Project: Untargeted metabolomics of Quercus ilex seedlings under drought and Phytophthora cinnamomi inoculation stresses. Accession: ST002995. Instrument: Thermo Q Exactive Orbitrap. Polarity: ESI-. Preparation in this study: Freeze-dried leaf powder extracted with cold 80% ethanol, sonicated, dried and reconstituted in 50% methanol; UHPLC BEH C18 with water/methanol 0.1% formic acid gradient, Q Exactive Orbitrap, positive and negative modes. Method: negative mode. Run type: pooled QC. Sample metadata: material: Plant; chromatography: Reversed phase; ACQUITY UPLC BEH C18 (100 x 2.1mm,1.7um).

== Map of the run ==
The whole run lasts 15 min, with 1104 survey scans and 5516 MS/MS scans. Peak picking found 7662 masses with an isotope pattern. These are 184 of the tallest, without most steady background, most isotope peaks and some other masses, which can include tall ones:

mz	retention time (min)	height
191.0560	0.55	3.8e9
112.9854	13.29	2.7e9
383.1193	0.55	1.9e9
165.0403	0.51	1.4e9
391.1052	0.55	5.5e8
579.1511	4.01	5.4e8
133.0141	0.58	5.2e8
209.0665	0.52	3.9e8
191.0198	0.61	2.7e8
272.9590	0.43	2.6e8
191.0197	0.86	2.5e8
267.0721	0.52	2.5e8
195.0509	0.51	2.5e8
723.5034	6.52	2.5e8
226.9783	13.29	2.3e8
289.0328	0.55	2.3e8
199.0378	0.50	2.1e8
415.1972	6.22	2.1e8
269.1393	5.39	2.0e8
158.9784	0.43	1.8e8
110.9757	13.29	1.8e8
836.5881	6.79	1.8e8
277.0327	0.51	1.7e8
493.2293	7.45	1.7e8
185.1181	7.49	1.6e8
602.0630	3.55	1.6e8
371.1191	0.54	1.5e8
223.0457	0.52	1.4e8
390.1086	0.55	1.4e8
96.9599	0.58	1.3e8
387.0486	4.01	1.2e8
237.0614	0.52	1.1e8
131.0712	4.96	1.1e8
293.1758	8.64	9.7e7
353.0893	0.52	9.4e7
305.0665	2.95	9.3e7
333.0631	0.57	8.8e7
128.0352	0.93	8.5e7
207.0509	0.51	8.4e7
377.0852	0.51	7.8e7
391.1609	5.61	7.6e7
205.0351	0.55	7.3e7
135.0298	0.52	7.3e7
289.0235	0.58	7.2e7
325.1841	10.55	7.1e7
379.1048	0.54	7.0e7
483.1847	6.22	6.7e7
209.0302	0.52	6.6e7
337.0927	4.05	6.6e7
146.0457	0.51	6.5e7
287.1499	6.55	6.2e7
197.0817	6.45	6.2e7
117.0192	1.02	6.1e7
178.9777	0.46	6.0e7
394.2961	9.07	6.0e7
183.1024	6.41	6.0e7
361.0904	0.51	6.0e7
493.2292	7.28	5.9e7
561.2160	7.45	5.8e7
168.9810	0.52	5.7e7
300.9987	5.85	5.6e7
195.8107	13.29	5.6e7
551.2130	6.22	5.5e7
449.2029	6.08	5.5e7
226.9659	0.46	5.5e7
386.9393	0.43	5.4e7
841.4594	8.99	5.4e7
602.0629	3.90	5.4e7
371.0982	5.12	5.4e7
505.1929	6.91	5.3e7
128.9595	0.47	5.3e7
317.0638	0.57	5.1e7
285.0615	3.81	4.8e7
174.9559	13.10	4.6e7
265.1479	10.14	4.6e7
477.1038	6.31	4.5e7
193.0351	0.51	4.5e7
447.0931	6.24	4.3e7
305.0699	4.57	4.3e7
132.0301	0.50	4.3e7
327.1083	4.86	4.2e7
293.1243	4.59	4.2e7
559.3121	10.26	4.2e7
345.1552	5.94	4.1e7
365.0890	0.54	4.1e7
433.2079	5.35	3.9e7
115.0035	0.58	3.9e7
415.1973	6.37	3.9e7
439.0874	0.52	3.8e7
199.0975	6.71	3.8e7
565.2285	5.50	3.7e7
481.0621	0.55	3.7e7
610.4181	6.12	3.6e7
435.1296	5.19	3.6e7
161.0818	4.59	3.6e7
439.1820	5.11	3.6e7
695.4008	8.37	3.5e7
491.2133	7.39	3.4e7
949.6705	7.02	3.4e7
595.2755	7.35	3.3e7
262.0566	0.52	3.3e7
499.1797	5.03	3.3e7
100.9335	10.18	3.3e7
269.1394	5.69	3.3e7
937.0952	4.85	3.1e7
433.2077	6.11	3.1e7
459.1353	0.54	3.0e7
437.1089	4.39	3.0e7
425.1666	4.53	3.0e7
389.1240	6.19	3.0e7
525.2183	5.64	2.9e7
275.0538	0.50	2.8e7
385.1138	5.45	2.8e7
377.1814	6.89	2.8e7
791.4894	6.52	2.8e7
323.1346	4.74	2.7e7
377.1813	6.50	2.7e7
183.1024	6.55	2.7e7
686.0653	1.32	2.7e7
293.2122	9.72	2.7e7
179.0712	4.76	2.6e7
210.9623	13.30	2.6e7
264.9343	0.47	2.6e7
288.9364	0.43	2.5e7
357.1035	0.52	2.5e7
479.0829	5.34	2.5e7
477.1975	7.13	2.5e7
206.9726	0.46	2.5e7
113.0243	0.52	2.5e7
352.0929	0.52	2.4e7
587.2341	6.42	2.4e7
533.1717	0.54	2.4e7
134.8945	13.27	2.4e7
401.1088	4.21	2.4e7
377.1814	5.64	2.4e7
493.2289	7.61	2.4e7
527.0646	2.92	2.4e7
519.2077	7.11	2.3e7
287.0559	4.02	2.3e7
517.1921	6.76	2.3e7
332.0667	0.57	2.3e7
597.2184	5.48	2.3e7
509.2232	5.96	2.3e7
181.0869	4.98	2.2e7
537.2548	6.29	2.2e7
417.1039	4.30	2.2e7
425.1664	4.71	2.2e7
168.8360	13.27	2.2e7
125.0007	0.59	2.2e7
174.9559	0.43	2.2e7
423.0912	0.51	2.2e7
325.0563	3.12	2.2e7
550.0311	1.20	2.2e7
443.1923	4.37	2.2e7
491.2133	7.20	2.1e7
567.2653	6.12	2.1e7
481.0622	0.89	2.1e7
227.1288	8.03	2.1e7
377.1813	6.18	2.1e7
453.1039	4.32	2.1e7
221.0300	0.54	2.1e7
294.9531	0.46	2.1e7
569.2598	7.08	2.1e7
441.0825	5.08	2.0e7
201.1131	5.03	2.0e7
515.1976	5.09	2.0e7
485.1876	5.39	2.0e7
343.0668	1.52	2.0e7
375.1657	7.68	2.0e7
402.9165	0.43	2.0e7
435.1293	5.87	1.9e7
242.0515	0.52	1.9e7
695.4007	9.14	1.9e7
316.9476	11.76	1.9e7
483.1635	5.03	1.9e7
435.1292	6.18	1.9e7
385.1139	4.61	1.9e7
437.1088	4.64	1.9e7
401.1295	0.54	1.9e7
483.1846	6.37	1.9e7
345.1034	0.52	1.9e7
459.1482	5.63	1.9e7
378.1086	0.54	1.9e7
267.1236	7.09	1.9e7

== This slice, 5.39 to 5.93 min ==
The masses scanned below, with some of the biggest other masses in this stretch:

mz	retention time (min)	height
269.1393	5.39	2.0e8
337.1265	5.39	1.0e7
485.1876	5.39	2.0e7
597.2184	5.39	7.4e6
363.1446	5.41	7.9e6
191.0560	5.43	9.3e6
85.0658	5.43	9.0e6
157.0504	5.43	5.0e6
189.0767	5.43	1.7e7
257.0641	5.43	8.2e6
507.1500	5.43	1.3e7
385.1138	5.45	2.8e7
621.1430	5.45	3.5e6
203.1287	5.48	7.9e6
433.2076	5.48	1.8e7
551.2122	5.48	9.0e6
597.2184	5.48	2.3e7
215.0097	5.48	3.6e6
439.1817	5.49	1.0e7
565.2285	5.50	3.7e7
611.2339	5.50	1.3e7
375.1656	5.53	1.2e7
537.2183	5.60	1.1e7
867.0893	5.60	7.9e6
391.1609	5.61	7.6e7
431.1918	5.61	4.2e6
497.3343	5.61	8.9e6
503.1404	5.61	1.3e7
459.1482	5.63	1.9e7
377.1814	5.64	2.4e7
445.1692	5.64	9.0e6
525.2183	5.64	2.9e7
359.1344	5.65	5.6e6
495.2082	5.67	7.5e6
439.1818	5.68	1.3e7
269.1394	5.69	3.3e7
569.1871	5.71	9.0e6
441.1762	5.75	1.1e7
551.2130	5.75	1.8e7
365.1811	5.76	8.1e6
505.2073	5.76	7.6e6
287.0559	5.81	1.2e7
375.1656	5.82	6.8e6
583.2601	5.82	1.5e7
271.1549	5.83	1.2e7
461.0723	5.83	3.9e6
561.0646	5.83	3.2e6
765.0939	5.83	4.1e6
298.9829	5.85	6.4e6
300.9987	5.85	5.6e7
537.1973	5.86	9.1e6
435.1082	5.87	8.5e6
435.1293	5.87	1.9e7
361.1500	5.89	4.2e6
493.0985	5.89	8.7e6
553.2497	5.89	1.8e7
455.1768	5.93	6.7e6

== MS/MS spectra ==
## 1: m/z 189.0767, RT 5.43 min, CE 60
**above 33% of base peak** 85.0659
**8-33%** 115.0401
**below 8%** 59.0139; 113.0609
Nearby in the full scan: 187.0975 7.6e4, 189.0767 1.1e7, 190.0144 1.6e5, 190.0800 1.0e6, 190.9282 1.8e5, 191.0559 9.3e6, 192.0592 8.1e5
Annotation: Ion C8H13O5-, likely [M-H]- of C8H14O5; structure open. Estimated probability 0.99.
Candidates for C8H14O5 [M-H]-, with the chance of each:
- 3-hydroxy-3-methoxycarbonyl-4-methylpentanoic acid, COC(=O)C(O)(CC(=O)O)C(C)C (26%)
- COC(=O)CC(O)(C(=O)O)C(C)C (in silico) (4%)
- CCCC(O)(CC(=O)O)C(=O)OC (in silico) (3%)
- other (67%)
Fragment ions:
- 115.0401 C5H7O3- (C3H6O2 lost)
- 113.0609 C6H9O2- (C2H4O3 lost)
- 85.0659 C5H9O-

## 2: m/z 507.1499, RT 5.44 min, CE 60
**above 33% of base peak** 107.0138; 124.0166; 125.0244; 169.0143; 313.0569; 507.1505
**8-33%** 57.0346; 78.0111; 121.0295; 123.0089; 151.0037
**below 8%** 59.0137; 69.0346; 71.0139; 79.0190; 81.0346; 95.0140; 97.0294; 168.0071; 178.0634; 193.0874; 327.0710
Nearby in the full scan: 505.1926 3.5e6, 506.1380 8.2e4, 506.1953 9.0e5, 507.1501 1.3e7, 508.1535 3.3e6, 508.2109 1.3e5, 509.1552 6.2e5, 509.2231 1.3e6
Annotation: Ion C24H27O12-, likely [M-H]- of C24H28O12; structure open. Estimated probability 0.99.
Candidates for C24H28O12 [M-H]-, with the chance of each:
- COc1cc(CCC(C)=O)ccc1OC1OC(COC(=O)c2cc(O)c(O)c(O)c2)C(O)C(O)C1O (in silico) (13%)
- other (87%)
Fragment ions:
- 507.1505 C24H27O12- (precursor)
- 313.0569 C13H13O9-
- 193.0874 C11H13O3-
- 169.0143 C7H5O5-
- 125.0244 C6H5O3-
- 124.0166 C6H4O3-•
- 121.0295 C7H5O2-
- 97.0294 C5H5O2-
- 95.0140 C5H3O2-
- 81.0346 C5H5O-
- 79.0190 C5H3O-
- 71.0139 C3H3O2-
- 69.0346 C4H5O-
- 57.0346 C3H5O-

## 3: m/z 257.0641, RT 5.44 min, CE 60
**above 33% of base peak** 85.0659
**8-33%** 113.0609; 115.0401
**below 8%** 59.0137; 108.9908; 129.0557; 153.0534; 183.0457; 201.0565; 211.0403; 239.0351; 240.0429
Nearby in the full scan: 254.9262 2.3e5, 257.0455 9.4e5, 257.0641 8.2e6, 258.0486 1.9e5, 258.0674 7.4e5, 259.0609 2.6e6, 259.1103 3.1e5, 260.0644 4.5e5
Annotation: Comes out with scan 1, and the two masses fit one molecule, C8H14O5, as [M-H]- there and [M-H+HCOONa]- here. The ion is then C9H14NaO7-.
Fragment ions:
- 115.0401 C5H7O3-
- 113.0609 C6H9O2-
- 85.0659 C5H9O-

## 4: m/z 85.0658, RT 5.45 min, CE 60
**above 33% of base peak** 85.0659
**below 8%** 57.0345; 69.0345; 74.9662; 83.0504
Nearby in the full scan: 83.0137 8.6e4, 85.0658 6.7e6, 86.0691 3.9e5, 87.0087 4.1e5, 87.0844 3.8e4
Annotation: Comes out with scan 1, which has this ion among its fragments, so it may be a piece formed before the scan. Without that clue: Ion C5H9O-, likely [M-H]- of C5H10O; structure open. Estimated probability 0.92.
Candidates for C5H10O [M-H]-, with the chance of each:
- PRENOL, CC(C)=CCO (33%)
- Pentanal, CCCCC=O (5%)
- 2-Methyl-2-buten-1-ol, CC=C(C)CO (5%)
- other (57%)
Fragment ions:
- 85.0659 C5H9O- (precursor)
- 69.0345 C4H5O- (CH4 lost)
- 57.0345 C3H5O- (C2H4 lost)

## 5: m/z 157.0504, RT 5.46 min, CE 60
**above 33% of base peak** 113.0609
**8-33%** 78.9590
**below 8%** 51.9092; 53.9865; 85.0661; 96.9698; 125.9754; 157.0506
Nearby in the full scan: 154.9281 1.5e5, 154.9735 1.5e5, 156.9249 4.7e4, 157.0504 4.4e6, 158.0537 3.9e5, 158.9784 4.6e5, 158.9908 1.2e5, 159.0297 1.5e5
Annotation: Ion C7H9O4-, likely [M-H]- of C7H10O4; structure open. Estimated probability 0.99.
Fragment ions:
- 157.0506 C7H9O4- (precursor)
- 113.0609 C6H9O2- (CO2 lost)

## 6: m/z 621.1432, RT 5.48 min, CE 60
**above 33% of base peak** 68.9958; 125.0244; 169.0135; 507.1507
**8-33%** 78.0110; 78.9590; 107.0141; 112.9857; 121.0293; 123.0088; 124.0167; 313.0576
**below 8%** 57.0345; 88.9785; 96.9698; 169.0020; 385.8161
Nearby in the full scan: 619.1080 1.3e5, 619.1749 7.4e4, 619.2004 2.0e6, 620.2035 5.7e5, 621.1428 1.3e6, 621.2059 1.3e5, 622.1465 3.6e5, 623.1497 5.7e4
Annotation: Appears at about the same time as scan 2, and together they fit one molecule, C24H28O12, as [M-H]- there and [M+CF3COO]- here. That would make the ion C26H28F3O14-.
Fragment ions:
- 169.0135 C7H5O5-
- 125.0244 C6H5O3-
- 124.0167 C6H4O3-•
- 121.0293 C7H5O2-
- 112.9857 C2F3O2-
- 68.9958 CF3-
- 57.0345 C3H5O-

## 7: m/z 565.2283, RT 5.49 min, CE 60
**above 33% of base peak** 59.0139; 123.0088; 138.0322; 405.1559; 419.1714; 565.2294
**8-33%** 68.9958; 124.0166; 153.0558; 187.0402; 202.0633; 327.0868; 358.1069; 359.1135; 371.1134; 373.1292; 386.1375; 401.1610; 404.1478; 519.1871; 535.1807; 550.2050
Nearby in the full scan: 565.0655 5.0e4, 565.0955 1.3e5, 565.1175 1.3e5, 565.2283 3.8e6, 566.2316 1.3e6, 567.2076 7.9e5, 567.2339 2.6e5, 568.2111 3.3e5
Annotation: Composition C28H37O12-; not identified further. Estimated probability 1.00.
Fragment ions:
- 565.2294 C28H37O12- (precursor)
- 550.2050 C27H34O12-•
- 519.1871 C26H31O11- (C2H6O lost)
- 419.1714 C22H27O8-
- 405.1559 C21H25O8-
- 404.1478 C21H24O8-•
- 401.1610 C22H25O7-
- 386.1375 C21H22O7-•
- 373.1292 C20H21O7-
- 371.1134 C20H19O7-
- 359.1135 C19H19O7-
- 358.1069 C19H18O7-•
- 327.0868 C18H15O6-
- 202.0633 C12H10O3-•
- 187.0402 C11H7O3-
- 153.0558 C8H9O3-
- 138.0322 C7H6O3-•
- 124.0166 C6H4O3-•
- 59.0139 C2H3O2-

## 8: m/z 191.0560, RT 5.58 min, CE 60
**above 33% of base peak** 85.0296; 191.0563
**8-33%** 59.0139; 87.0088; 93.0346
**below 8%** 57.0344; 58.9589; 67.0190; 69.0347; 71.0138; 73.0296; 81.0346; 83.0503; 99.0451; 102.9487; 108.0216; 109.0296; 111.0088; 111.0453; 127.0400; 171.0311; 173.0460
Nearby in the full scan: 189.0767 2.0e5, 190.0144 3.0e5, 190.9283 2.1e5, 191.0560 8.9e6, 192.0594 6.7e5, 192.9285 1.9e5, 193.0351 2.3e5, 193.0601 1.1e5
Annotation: [M-H]-, C7H12O6, O=C(O)C1(O)CC(O)C(O)C(O)C1, Quinic acid [level 2].
Fragment ions:
- 191.0563 C7H11O6- (precursor)
- 173.0460 C7H9O5- (H2O lost)
- 127.0400 C6H7O3- (CH2O2 + H2O lost)
- 111.0453 C6H7O2- (CH4O4 lost)
- 109.0296 C6H5O2-
- 99.0451 C5H7O2- (C2H4O4 lost)
- 93.0346 C6H5O-
- 87.0088 C3H3O3-
- 85.0296 C4H5O2-
- 83.0503 C5H7O-
- 81.0346 C5H5O-
- 73.0296 C3H5O2-
- 71.0138 C3H3O2-
- 69.0347 C4H5O-
- 67.0190 C4H3O-
- 59.0139 C2H3O2- acetate or sugar cross-ring ion
- 57.0344 C3H5O-

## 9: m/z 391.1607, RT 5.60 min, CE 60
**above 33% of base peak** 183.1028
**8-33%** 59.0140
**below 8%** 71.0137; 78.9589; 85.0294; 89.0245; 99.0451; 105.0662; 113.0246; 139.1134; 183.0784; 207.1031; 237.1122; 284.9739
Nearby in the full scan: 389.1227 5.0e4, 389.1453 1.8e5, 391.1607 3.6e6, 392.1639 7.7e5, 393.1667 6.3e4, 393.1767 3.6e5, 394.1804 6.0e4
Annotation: Composition C17H27O10-; not identified further. Estimated probability 1.00.
Fragment ions:
- 183.1028 C10H15O3-
- 71.0137 C3H3O2-
- 59.0140 C2H3O2-

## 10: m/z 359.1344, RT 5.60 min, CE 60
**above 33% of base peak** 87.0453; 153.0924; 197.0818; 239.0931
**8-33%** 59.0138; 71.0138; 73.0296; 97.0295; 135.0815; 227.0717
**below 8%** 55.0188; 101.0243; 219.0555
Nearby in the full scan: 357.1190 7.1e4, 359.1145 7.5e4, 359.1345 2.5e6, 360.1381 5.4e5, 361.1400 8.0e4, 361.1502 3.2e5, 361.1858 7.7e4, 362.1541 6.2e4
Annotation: Ion C16H23O9-, likely [M-H]- of C16H24O9; structure open. Estimated probability 0.97.
Fragment ions:
- 239.0931 C12H15O5-
- 227.0717 C14H11O3-
- 197.0818 C10H13O4-
- 153.0924 C9H13O2-
- 135.0815 C9H11O-
- 101.0243 C4H5O3-
- 97.0295 C5H5O2-
- 87.0453 C4H7O2-
- 73.0296 C3H5O2-
- 71.0138 C3H3O2-
- 59.0138 C2H3O2-
- 55.0188 C3H3O-

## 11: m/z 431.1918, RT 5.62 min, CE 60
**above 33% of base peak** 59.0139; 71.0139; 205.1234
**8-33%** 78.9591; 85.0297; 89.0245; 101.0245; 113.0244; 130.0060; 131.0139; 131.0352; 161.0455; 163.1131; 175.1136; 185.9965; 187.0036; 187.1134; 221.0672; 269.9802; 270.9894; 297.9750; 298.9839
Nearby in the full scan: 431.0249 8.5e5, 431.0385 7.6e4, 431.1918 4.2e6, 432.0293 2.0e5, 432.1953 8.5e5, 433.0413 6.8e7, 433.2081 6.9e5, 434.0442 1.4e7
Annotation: Ion C20H31O10-, likely [M+HCOO]- of C19H30O8; structure open. Estimated probability 0.97.
Fragment ions:
- 221.0672 C8H13O7-
- 205.1234 C13H17O2-
- 187.1134 C13H15O-
- 175.1136 C12H15O-
- 163.1131 C11H15O-
- 161.0455 C6H9O5-
- 131.0352 C5H7O4-
- 113.0244 C5H5O3-
- 101.0245 C4H5O3-
- 89.0245 C3H5O3-
- 85.0297 C4H5O2-
- 71.0139 C3H3O2-
- 59.0139 C2H3O2-

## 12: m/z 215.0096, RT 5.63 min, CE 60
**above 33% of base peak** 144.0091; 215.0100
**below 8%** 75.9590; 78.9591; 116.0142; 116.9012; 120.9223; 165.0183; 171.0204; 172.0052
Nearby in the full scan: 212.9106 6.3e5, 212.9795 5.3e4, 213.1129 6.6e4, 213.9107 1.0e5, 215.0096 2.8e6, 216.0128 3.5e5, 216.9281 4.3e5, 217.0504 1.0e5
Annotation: Ion C10H3N2O4-, likely [M-H]- of C10H4N2O4; structure open. Estimated probability 0.99.
Candidates for C10H4N2O4 [M-H]-, with the chance of each:
- pyrrolo[3,4-f]isoindole-1,3,5,7-tetrone, O=c1[nH]c(=O)c2cc3c(=O)[nH]c(=O)c3cc12 (49%)
- pyrrolo[3,4-e]isoindole-1,3,6,8-tetrone, O=c1[nH]c(=O)c2c1ccc1c(=O)[nH]c(=O)c12 (11%)
- 3,5-diiminofuro[3,4-f][2]benzofuran-1,7-dione, N=c1oc(=O)c2cc3c(=O)oc(=N)c3cc12 (4%)
- other (36%)

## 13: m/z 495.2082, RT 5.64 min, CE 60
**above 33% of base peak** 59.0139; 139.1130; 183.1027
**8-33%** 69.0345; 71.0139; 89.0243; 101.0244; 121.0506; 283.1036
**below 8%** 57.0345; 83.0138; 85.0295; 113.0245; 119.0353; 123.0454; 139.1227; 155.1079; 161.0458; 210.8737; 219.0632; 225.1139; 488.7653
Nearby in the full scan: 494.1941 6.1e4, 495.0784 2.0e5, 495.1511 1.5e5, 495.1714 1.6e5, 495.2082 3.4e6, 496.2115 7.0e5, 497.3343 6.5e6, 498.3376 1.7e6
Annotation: Composition C21H35O13-; not identified further. Estimated probability 0.99.
Fragment ions:
- 283.1036 C10H19O9-
- 183.1027 C10H15O3-
- 161.0458 C6H9O5-
- 155.1079 C9H15O2-
- 139.1130 C9H15O-
- 123.0454 C7H7O2-
- 121.0506 C4H9O4-
- 119.0353 C4H7O4-
- 113.0245 C5H5O3-
- 101.0244 C4H5O3-
- 89.0243 C3H5O3-
- 85.0295 C4H5O2-
- 83.0138 C4H3O2-
- 71.0139 C3H3O2-
- 69.0345 C4H5O-
- 59.0139 C2H3O2-
- 57.0345 C3H5O-

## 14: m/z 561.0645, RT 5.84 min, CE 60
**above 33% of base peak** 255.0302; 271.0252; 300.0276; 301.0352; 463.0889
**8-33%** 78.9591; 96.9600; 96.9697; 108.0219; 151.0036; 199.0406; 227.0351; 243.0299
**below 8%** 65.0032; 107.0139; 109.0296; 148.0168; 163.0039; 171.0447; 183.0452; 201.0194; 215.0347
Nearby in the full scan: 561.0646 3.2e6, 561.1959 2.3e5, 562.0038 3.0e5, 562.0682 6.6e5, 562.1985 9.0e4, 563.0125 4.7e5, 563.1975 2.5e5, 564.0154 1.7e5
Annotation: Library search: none. Tentative formulas, best first: C21H22O16P- 0.86. The first would be C21H23O16P as [M-H]-. If C21H22O16P-: fragment formulas: 463.0889 C21H19O12-, 301.0352 C15H9O7-, 243.0299 C13H7O5-, 227.0351 C13H7O4-, 215.0347 C12H7O4-, 199.0406 C12H7O3-, 183.0452 C12H7O2-, 171.0447 C11H7O2-, 109.0296 C6H5O2-, 96.9697 H2O4P-, 78.9591 O3P-, 65.0032 C4HO-. Neutral losses: H3PO4 to 463.0889.

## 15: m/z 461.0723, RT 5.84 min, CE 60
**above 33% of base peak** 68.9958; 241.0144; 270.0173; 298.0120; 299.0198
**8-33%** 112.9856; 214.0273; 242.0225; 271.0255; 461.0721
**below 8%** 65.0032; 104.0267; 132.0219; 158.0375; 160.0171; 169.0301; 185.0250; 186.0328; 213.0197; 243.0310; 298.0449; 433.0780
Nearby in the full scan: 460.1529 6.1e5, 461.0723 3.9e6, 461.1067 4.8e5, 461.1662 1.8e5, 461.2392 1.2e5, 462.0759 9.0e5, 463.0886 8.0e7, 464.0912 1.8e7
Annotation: Ion C21H17O12-, likely [M-H]- of C21H18O12; structure open. Estimated probability 0.99.
Fragment ions:
- 461.0721 C21H17O12- (precursor)
- 433.0780 C20H17O11- (CO lost)
- 65.0032 C4HO-

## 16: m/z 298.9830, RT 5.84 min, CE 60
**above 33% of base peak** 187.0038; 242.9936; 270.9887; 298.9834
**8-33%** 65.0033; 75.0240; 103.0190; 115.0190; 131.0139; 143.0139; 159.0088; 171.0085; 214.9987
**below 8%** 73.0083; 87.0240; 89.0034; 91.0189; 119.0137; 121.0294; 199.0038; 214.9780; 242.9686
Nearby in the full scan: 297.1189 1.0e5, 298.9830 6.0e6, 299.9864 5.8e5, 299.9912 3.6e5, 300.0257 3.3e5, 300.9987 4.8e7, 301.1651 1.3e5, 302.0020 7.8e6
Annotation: Ion C14H3O8-, likely [M-H]- of C14H4O8; structure open. Estimated probability 0.95.

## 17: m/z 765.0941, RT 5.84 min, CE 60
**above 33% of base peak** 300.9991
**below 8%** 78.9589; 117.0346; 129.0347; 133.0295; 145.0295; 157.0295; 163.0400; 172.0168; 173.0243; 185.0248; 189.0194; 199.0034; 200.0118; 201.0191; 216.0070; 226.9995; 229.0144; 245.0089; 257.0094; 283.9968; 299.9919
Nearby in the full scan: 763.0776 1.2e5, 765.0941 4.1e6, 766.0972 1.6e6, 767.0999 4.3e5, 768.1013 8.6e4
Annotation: Ion C35H25O20-, likely [M-H]- of C35H26O20; structure open. Estimated probability 0.92.
Fragment ions:
- 145.0295 C9H5O2-
- 117.0346 C8H5O-

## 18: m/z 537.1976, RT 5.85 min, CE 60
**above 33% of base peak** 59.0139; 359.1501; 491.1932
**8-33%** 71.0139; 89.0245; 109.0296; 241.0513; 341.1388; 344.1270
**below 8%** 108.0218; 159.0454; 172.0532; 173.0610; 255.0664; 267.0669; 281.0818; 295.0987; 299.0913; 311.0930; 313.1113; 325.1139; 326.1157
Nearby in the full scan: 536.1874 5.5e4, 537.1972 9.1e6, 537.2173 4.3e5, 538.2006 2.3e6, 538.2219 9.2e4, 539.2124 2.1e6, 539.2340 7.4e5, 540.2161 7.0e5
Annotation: Composition C26H33O12-; not identified further. Estimated probability 1.00.
Fragment ions:
- 491.1932 C25H31O10- (CH2O2 lost)
- 359.1501 C20H23O6-
- 344.1270 C19H20O6-•
- 341.1388 C20H21O5-
- 325.1139 C12H21O10-
- 311.0930 C18H15O5-
- 295.0987 C18H15O4-
- 281.0818 C17H13O4-
- 267.0669 C16H11O4-
- 255.0664 C15H11O4-
- 241.0513 C14H9O4-
- 173.0610 C11H9O2-
- 159.0454 C10H7O2-
- 109.0296 C6H5O2-
- 89.0245 C3H5O3-
- 71.0139 C3H3O2-
- 59.0139 C2H3O2-

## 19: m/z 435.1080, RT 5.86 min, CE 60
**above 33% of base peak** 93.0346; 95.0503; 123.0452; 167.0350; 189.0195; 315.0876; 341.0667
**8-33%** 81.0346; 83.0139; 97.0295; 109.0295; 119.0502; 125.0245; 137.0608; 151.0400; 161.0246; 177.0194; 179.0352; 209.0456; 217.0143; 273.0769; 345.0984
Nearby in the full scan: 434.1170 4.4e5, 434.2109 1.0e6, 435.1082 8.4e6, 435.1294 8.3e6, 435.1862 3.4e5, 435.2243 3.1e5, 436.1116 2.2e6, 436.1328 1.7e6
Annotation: Ion C24H19O8-, likely [M-H]- of C24H20O8; structure open. Estimated probability 0.98.
Fragment ions:
- 341.0667 C18H13O7- (C6H6O lost)
- 315.0876 C17H15O6-
- 273.0769 C15H13O5-
- 209.0456 C10H9O5-
- 179.0352 C9H7O4-
- 177.0194 C9H5O4-
- 167.0350 C8H7O4-
- 161.0246 C9H5O3-
- 151.0400 C8H7O3-
- 137.0608 C8H9O2-
- 125.0245 C6H5O3-
- 123.0452 C7H7O2-
- 119.0502 C8H7O-
- 109.0295 C6H5O2-
- 97.0295 C5H5O2-
- 95.0503 C6H7O-
- 93.0346 C6H5O-
- 83.0139 C4H3O2-
- 81.0346 C5H5O-

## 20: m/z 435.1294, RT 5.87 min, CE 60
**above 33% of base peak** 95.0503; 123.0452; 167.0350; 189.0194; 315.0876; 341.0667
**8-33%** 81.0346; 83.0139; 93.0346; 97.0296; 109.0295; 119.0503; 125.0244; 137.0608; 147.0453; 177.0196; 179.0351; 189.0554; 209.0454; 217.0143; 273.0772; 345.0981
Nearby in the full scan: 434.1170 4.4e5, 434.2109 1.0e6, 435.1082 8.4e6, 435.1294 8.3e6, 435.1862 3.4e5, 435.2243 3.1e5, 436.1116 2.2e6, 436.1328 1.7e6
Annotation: C21H24O10, [M-H]-: Nothofagin or an isomer (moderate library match). O=C(CCc1ccc(O)cc1)c1c(O)cc(O)c(C2OC(CO)C(O)C(O)C2O)c1O.
Fragment ions:
- 345.0981 C18H17O7- (C3H6O3 lost)
- 315.0876 C17H15O6-
- 273.0772 C15H13O5-
- 209.0454 C10H9O5-
- 189.0554 C11H9O3-
- 179.0351 C9H7O4-
- 167.0350 C8H7O4-
- 147.0453 C9H7O2-
- 137.0608 C8H9O2-
- 125.0244 C6H5O3-
- 123.0452 C7H7O2-
- 119.0503 C8H7O-
- 97.0296 C5H5O2-
- 95.0503 C6H7O-
- 93.0346 C6H5O-
- 83.0139 C4H3O2-
- 81.0346 C5H5O-

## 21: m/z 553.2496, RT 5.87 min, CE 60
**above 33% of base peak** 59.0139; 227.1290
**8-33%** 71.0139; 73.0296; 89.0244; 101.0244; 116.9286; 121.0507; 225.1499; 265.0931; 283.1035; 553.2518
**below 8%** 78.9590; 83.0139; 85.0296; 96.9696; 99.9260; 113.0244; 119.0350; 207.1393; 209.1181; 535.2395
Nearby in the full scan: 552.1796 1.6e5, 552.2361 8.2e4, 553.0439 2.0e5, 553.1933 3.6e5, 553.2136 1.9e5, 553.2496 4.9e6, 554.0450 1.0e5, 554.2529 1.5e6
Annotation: Composition C24H41O14-; not identified further. Estimated probability 0.99.
Fragment ions:
- 553.2518 C24H41O14- (precursor)
- 535.2395 C24H39O13- (H2O lost)
- 283.1035 C10H19O9-
- 265.0931 C10H17O8-
- 227.1290 C12H19O4-
- 225.1499 C13H21O3-
- 209.1181 C12H17O3-
- 121.0507 C4H9O4-
- 113.0244 C5H5O3-
- 101.0244 C4H5O3-
- 89.0244 C3H5O3-
- 85.0296 C4H5O2-
- 73.0296 C3H5O2-
- 71.0139 C3H3O2-
- 59.0139 C2H3O2-

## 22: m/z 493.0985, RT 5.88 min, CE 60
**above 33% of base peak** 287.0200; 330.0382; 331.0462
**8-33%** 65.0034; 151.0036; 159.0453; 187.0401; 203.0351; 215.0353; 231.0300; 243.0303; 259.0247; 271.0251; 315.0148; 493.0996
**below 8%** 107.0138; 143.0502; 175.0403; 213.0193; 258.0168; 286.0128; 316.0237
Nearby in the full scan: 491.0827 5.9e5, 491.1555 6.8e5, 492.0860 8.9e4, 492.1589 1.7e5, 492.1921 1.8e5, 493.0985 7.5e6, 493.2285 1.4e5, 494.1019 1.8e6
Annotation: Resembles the [M-H]- spectrum of Myricetin-3-O-galactoside (O=c1c(OC2OC(CO)C(O)C(O)C2O)c(-c2cc(O)c(O)c(O)c2)oc2cc(O)cc(O)c12, m/z 479.0831); the precursor differs by +CH2. Ion C22H21O13-, neutral C22H22O13. Likely change: one more CH2 (methylated form or homolog). The formula is firmer than the structure.
Fragment ions:
- 493.0996 C22H21O13- (precursor)
- 331.0462 C16H11O8-
- 330.0382 C16H10O8-•
- 259.0247 C13H7O6-
- 243.0303 C13H7O5-
- 231.0300 C12H7O5-
- 215.0353 C12H7O4-
- 203.0351 C11H7O4-
- 187.0401 C11H7O3-
- 175.0403 C10H7O3-
- 159.0453 C10H7O2-
- 143.0502 C10H7O-
- 65.0034 C4HO-

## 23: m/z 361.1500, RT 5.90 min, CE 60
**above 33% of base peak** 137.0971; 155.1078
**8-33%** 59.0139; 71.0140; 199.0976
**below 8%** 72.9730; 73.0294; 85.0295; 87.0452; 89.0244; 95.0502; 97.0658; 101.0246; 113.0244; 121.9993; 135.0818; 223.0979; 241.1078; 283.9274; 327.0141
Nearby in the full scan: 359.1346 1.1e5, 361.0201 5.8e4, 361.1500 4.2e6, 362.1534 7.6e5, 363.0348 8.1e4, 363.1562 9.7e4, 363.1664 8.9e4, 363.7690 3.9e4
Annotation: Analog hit: Deoxyloganic acid (Not validated) | CC1CCC2C(C(=O)O)=COC(OC3OC(CO)C(O)C(O)C3O)C12 | [M-H]- | delta +2.0157 | +H2. So [M-H]- of C16H26O9. The formula is firmer than the structure.
Fragment ions:
- 223.0979 C12H15O4-
- 199.0976 C10H15O4-
- 155.1078 C9H15O2-
- 137.0971 C9H13O-
- 135.0818 C9H11O-
- 113.0244 C5H5O3-
- 101.0246 C4H5O3-
- 95.0502 C6H7O-
- 89.0244 C3H5O3-
- 87.0452 C4H7O2-
- 85.0295 C4H5O2-
- 73.0294 C3H5O2-
- 71.0140 C3H3O2-
- 59.0139 C2H3O2-

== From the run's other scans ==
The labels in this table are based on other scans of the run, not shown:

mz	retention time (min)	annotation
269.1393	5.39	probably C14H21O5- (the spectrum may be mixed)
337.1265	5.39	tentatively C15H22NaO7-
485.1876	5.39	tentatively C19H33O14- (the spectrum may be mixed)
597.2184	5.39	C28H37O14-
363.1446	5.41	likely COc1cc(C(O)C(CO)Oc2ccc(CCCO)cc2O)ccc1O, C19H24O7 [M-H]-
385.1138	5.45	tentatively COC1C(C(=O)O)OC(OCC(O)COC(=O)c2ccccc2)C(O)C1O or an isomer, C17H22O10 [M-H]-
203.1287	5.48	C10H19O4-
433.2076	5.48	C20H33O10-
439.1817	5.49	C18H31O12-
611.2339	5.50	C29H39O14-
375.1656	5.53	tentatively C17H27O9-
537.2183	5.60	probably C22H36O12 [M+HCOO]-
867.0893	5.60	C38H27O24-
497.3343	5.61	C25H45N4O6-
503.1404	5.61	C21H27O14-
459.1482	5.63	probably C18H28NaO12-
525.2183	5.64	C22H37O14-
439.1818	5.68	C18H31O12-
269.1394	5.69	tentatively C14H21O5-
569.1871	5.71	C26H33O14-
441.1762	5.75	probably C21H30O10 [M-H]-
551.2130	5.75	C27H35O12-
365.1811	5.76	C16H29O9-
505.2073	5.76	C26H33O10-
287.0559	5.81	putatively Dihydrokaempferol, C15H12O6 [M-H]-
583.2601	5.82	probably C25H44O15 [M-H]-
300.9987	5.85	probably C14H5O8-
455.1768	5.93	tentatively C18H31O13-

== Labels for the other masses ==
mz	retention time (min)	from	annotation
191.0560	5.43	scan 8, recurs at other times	putatively Quinic acid, C7H12O6 [M-H]- (perhaps background, or a peak's tail)
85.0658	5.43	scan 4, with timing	C5H9O-, probably an in-source fragment of the molecule that gives 189.0767 (C8H14O5)
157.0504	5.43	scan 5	probably C7H10O4 [M-H]-
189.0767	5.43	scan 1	probably C8H14O5 [M-H]-
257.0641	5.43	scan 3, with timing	probably [M-H+HCOONa]- of the molecule that gives 189.0767 (C8H14O5)
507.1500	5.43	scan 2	probably C24H28O12 [M-H]-
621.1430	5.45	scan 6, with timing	probably [M+CF3COO]- of the molecule that gives 507.1500 (C24H28O12)
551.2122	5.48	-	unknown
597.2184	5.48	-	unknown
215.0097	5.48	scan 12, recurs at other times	probably C10H4N2O4 [M-H]- (perhaps background, or a peak's tail)
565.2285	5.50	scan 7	C28H37O12-
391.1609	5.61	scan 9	C17H27O10-
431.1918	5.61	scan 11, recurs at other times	probably C19H30O8 [M+HCOO]- (perhaps background, or a peak's tail)
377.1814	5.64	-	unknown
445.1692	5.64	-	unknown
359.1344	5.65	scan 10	probably C16H24O9 [M-H]-
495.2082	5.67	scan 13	C21H35O13-
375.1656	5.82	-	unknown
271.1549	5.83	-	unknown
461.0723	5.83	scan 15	probably C21H18O12 [M-H]-
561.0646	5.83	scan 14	unknown
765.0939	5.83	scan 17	probably C35H26O20 [M-H]-
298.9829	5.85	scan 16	probably C14H4O8 [M-H]-
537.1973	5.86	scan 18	C26H33O12-
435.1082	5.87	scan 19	probably C24H20O8 [M-H]-
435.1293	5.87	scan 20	tentatively Nothofagin or an isomer, C21H24O10 [M-H]-
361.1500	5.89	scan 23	probably C16H26O9 [M-H]-
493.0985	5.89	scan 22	probably C22H22O13 [M-H]-
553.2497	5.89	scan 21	C24H41O14-

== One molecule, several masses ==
- At 5.43 min, 3 masses probably come from one molecule, C8H14O5: 189.0767 [M-H]-, 257.0641 [M-H+HCOONa]- and 85.0658 fragment.
- At 5.43 min, 2 masses probably come from one molecule, C24H28O12: 507.1500 [M-H]- and 621.1430 [M+CF3COO]-.